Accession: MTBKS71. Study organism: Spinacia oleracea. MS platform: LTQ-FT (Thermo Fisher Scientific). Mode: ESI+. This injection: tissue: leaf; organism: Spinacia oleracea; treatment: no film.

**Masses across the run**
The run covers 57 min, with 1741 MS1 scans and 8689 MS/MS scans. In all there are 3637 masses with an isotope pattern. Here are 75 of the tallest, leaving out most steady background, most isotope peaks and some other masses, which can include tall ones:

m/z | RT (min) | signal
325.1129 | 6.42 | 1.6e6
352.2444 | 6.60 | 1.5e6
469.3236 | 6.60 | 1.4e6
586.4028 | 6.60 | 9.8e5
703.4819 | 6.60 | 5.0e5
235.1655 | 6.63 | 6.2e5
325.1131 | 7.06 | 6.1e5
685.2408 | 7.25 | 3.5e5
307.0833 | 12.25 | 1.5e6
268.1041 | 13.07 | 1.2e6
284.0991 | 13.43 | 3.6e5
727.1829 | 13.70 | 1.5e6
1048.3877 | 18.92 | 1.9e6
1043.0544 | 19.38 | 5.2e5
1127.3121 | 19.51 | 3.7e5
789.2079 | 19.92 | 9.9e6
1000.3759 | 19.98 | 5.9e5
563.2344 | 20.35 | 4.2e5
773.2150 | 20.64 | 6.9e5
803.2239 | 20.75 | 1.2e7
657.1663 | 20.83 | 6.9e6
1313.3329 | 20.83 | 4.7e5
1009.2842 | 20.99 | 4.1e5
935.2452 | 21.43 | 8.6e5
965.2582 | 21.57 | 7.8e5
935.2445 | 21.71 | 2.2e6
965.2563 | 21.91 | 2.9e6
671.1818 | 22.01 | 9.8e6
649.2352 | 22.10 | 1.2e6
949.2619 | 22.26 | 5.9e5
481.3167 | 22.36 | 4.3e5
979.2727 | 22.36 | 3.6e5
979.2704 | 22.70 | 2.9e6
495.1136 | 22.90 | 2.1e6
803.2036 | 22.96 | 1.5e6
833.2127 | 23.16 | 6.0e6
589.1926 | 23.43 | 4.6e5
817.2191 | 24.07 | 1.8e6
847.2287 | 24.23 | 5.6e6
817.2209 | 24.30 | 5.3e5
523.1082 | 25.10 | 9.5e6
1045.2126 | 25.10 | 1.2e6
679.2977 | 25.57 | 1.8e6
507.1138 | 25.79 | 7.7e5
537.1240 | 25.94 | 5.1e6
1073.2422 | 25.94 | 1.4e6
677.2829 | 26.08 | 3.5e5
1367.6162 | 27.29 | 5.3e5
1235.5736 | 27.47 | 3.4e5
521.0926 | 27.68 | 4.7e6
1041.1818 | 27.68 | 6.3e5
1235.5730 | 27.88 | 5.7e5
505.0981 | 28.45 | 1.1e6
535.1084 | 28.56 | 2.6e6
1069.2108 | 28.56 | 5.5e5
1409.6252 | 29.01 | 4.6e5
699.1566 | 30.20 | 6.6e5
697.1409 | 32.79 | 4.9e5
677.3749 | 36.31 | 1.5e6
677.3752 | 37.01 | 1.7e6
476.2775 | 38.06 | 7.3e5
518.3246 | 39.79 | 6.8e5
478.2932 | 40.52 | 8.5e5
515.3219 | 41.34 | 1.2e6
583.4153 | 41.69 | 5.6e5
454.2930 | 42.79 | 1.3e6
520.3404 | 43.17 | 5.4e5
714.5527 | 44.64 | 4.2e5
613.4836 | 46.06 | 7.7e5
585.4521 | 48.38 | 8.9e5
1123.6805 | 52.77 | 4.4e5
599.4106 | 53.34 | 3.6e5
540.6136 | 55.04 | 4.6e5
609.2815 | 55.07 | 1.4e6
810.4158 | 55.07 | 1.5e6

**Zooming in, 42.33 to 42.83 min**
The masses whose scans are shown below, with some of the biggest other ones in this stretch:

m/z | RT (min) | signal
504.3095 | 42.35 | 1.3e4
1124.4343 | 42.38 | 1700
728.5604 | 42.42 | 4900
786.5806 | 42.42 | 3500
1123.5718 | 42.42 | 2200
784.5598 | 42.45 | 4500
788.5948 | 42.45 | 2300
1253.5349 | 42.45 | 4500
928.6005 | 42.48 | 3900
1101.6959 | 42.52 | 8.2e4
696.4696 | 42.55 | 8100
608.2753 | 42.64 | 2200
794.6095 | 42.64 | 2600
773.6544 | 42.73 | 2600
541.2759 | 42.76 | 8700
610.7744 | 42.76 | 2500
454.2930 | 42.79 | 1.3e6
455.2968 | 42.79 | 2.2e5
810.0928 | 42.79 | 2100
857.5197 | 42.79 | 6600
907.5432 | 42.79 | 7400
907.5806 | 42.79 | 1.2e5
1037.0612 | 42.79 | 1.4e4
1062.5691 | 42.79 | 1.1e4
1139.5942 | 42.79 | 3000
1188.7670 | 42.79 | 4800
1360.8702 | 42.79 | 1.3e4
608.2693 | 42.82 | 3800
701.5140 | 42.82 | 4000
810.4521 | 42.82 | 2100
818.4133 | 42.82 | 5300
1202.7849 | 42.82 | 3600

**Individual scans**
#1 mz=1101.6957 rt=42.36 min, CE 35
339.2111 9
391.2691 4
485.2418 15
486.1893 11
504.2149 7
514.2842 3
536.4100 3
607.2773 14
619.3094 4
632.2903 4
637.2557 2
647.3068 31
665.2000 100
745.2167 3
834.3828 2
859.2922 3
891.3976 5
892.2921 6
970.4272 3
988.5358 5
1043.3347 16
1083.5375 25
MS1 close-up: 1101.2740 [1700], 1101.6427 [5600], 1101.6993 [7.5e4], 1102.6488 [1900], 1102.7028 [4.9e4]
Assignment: [M+H]+ of C60H92N8O11; a weak lead is Aureobasidin A, CCC(C)C1NC(=O)C2CCCN2C(=O)C(Cc2ccccc2)N(C)C(=O)C(Cc2ccccc2)NC(=O)C(C(C)C)N(C)C(=O)C(C(C)CC)OC(=O)C(C(C)(C)O)N(C)C(=O)C(CC(C)C)NC(=O)C(C(C)C)N(C)C1=O or something close to it. This scan alone may not settle the call. Estimated probability 0.52.
Assigned peaks: m/z 665.2000 C29H29N8O11+

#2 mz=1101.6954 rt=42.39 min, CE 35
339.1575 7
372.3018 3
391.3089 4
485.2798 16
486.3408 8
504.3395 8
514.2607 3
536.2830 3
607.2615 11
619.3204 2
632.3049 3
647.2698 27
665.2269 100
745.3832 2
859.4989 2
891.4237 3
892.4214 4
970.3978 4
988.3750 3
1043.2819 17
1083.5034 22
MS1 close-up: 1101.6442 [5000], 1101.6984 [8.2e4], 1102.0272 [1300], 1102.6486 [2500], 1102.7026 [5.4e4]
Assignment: [M+H]+ of C60H92N8O11; a weak lead is Aureobasidin A, CCC(C)C1NC(=O)C2CCCN2C(=O)C(Cc2ccccc2)N(C)C(=O)C(Cc2ccccc2)NC(=O)C(C(C)C)N(C)C(=O)C(C(C)CC)OC(=O)C(C(C)(C)O)N(C)C(=O)C(CC(C)C)NC(=O)C(C(C)C)N(C)C1=O or something close to it. This scan alone may not settle the call. Estimated probability 0.52.
Assigned peaks: m/z 665.2269 C30H33N8O10+

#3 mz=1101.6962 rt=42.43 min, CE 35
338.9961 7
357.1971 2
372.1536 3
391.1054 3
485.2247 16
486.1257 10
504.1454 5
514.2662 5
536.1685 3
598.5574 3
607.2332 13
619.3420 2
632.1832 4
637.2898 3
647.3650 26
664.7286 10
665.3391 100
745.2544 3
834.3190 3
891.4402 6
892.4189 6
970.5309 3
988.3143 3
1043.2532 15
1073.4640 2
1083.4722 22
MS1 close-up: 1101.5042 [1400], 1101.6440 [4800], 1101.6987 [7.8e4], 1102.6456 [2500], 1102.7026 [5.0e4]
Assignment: [M+H]+ of C60H92N8O11; a weak lead is Aureobasidin A, CCC(C)C1NC(=O)C2CCCN2C(=O)C(Cc2ccccc2)N(C)C(=O)C(Cc2ccccc2)NC(=O)C(C(C)C)N(C)C(=O)C(C(C)CC)OC(=O)C(C(C)(C)O)N(C)C(=O)C(CC(C)C)NC(=O)C(C(C)C)N(C)C1=O or something close to it. This scan alone may not settle the call. Estimated probability 0.52.
Assigned peaks: m/z 632.1832 C32H30N3O11+

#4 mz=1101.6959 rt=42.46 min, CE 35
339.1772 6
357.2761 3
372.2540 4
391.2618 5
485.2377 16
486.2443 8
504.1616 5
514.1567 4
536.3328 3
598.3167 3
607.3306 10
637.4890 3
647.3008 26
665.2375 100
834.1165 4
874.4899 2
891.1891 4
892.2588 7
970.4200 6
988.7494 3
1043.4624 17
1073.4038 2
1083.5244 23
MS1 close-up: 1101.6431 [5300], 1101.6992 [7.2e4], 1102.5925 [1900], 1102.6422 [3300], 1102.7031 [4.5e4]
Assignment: [M+H]+ of C60H92N8O11; a weak lead is Aureobasidin A, CCC(C)C1NC(=O)C2CCCN2C(=O)C(Cc2ccccc2)N(C)C(=O)C(Cc2ccccc2)NC(=O)C(C(C)C)N(C)C(=O)C(C(C)CC)OC(=O)C(C(C)(C)O)N(C)C(=O)C(CC(C)C)NC(=O)C(C(C)C)N(C)C1=O or something close to it. This scan alone may not settle the call. Estimated probability 0.52.
Assigned peaks: m/z 665.2375 C30H33N8O10+

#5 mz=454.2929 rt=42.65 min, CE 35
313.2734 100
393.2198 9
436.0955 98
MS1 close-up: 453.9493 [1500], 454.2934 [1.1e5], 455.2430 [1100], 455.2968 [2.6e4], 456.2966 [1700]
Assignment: Ion formula probably C21H45NO7P+. Estimated probability 0.77.
Assigned peaks: m/z 313.2734 C19H37O3+

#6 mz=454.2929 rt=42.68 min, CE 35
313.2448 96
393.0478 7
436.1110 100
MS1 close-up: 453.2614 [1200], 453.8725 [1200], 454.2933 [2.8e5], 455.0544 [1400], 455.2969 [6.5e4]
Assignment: Ion formula probably C21H45NO7P+. This scan alone may not settle the call. Some main peaks are unassigned, so the spectrum may be mixed.

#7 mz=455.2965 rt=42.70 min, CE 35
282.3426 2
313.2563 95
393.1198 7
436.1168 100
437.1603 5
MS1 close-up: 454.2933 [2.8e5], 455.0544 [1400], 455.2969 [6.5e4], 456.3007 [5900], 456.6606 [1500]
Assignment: Ion formula probably C21H45NO7P+. The selected precursor is its M+1 isotope peak.

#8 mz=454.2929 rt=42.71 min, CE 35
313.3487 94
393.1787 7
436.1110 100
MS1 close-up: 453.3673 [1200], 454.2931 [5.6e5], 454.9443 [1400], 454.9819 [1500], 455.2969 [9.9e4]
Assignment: Ion formula probably C21H45NO7P+. This scan alone may not settle the call. Some main peaks are unassigned, so the spectrum may be mixed.

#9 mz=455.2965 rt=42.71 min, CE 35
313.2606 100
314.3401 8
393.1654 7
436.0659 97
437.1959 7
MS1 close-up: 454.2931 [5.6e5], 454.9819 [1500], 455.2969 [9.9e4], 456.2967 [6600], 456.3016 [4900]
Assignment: A weak lead: LPE 16:0, C21H44NO7P, [M+H]+. The selected precursor is its M+1 isotope peak. Estimated probability 0.64.

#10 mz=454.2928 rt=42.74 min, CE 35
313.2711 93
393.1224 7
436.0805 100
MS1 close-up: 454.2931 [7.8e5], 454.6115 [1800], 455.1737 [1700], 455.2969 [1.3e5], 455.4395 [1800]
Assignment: Ion formula probably C21H45NO7P+. This scan alone may not settle the call. Some main peaks are unassigned, so the spectrum may be mixed.

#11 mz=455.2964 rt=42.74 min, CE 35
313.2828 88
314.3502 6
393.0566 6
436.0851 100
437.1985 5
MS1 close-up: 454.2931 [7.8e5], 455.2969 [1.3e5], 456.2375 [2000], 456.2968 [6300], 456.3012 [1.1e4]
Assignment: Ion formula probably C21H45NO7P+. The selected precursor is its M+1 isotope peak.

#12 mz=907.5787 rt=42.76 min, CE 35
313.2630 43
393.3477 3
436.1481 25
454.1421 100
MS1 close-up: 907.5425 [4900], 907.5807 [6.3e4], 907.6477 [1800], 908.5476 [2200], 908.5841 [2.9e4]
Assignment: Ion formula probably C42H89N2O14P2+. Another ion of the same compound would help confirm this.

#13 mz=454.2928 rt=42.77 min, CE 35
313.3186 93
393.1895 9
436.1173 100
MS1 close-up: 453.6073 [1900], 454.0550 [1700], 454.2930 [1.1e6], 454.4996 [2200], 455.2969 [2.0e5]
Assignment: Ion formula probably C21H45NO7P+. This scan alone may not settle the call. Some main peaks are unassigned, so the spectrum may be mixed.

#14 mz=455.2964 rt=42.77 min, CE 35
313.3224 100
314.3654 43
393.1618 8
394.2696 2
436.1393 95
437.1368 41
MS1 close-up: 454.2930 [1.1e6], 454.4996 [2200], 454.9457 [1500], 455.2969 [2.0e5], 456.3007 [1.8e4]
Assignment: Ion formula probably C21H45NO7P+. The selected precursor is its M+1 isotope peak.

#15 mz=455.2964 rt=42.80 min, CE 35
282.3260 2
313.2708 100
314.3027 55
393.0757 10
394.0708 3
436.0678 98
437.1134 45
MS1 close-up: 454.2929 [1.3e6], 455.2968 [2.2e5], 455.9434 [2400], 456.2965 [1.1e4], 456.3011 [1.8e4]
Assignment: A weak lead: LPE 16:0, C21H44NO7P, [M+H]+. The selected precursor is its M+1 isotope peak. Estimated probability 0.65.

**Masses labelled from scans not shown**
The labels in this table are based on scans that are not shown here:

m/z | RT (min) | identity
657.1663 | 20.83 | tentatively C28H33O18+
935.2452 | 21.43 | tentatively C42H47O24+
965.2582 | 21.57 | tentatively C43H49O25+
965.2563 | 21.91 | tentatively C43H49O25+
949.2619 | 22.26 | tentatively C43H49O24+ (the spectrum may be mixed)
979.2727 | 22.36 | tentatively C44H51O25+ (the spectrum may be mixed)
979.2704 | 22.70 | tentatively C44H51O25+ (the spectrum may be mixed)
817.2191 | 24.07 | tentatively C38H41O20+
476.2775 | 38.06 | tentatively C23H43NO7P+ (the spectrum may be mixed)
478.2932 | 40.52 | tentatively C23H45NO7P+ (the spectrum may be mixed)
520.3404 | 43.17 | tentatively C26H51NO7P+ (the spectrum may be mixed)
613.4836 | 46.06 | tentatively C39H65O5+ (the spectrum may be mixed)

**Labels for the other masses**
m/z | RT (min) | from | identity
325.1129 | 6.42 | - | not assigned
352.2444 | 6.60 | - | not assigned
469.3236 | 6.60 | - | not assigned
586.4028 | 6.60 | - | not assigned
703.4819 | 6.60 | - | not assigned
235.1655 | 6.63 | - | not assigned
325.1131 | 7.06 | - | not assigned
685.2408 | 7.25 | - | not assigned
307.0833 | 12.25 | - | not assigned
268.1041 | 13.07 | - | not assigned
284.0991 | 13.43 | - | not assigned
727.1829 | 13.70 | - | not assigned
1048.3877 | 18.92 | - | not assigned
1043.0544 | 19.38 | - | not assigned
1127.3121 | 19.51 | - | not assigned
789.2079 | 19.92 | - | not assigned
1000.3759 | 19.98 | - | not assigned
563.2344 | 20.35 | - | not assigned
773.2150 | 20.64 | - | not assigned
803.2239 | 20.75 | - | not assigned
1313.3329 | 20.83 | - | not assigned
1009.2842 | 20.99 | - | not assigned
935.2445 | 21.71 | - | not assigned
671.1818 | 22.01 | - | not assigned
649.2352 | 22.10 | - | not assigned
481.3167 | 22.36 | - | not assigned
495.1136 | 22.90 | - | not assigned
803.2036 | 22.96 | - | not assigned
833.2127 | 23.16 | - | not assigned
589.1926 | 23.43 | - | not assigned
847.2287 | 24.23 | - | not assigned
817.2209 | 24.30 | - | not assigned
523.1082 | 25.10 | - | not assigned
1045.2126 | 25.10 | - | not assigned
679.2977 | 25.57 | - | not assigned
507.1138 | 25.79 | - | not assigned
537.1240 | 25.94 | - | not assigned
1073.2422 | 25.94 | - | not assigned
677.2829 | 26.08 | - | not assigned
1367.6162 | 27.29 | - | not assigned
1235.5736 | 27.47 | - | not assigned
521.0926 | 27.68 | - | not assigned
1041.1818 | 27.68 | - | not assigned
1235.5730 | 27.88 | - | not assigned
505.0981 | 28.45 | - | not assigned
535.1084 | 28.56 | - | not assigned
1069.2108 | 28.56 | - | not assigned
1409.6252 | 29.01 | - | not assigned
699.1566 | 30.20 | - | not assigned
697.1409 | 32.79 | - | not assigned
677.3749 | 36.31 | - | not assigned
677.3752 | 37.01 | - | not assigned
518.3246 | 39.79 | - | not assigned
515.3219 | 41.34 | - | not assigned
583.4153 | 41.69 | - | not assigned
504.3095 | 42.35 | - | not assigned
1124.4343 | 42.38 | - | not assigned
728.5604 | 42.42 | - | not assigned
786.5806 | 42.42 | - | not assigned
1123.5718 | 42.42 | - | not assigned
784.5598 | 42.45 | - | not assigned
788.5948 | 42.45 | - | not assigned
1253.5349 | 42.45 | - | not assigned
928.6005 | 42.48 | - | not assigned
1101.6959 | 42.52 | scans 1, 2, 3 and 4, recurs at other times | tentatively Aureobasidin A or an isomer, C60H92N8O11 [M+H]+ (perhaps background, or a peak's tail)
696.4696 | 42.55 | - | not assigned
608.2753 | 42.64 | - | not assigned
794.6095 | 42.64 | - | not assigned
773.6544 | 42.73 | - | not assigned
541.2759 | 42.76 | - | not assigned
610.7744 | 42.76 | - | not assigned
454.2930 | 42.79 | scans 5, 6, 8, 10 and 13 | tentatively C21H45NO7P+
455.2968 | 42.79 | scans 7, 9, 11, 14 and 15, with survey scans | probably an isotope peak of 454.2930
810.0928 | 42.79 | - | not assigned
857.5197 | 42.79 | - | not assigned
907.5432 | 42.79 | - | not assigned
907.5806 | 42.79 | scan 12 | tentatively C42H89N2O14P2+
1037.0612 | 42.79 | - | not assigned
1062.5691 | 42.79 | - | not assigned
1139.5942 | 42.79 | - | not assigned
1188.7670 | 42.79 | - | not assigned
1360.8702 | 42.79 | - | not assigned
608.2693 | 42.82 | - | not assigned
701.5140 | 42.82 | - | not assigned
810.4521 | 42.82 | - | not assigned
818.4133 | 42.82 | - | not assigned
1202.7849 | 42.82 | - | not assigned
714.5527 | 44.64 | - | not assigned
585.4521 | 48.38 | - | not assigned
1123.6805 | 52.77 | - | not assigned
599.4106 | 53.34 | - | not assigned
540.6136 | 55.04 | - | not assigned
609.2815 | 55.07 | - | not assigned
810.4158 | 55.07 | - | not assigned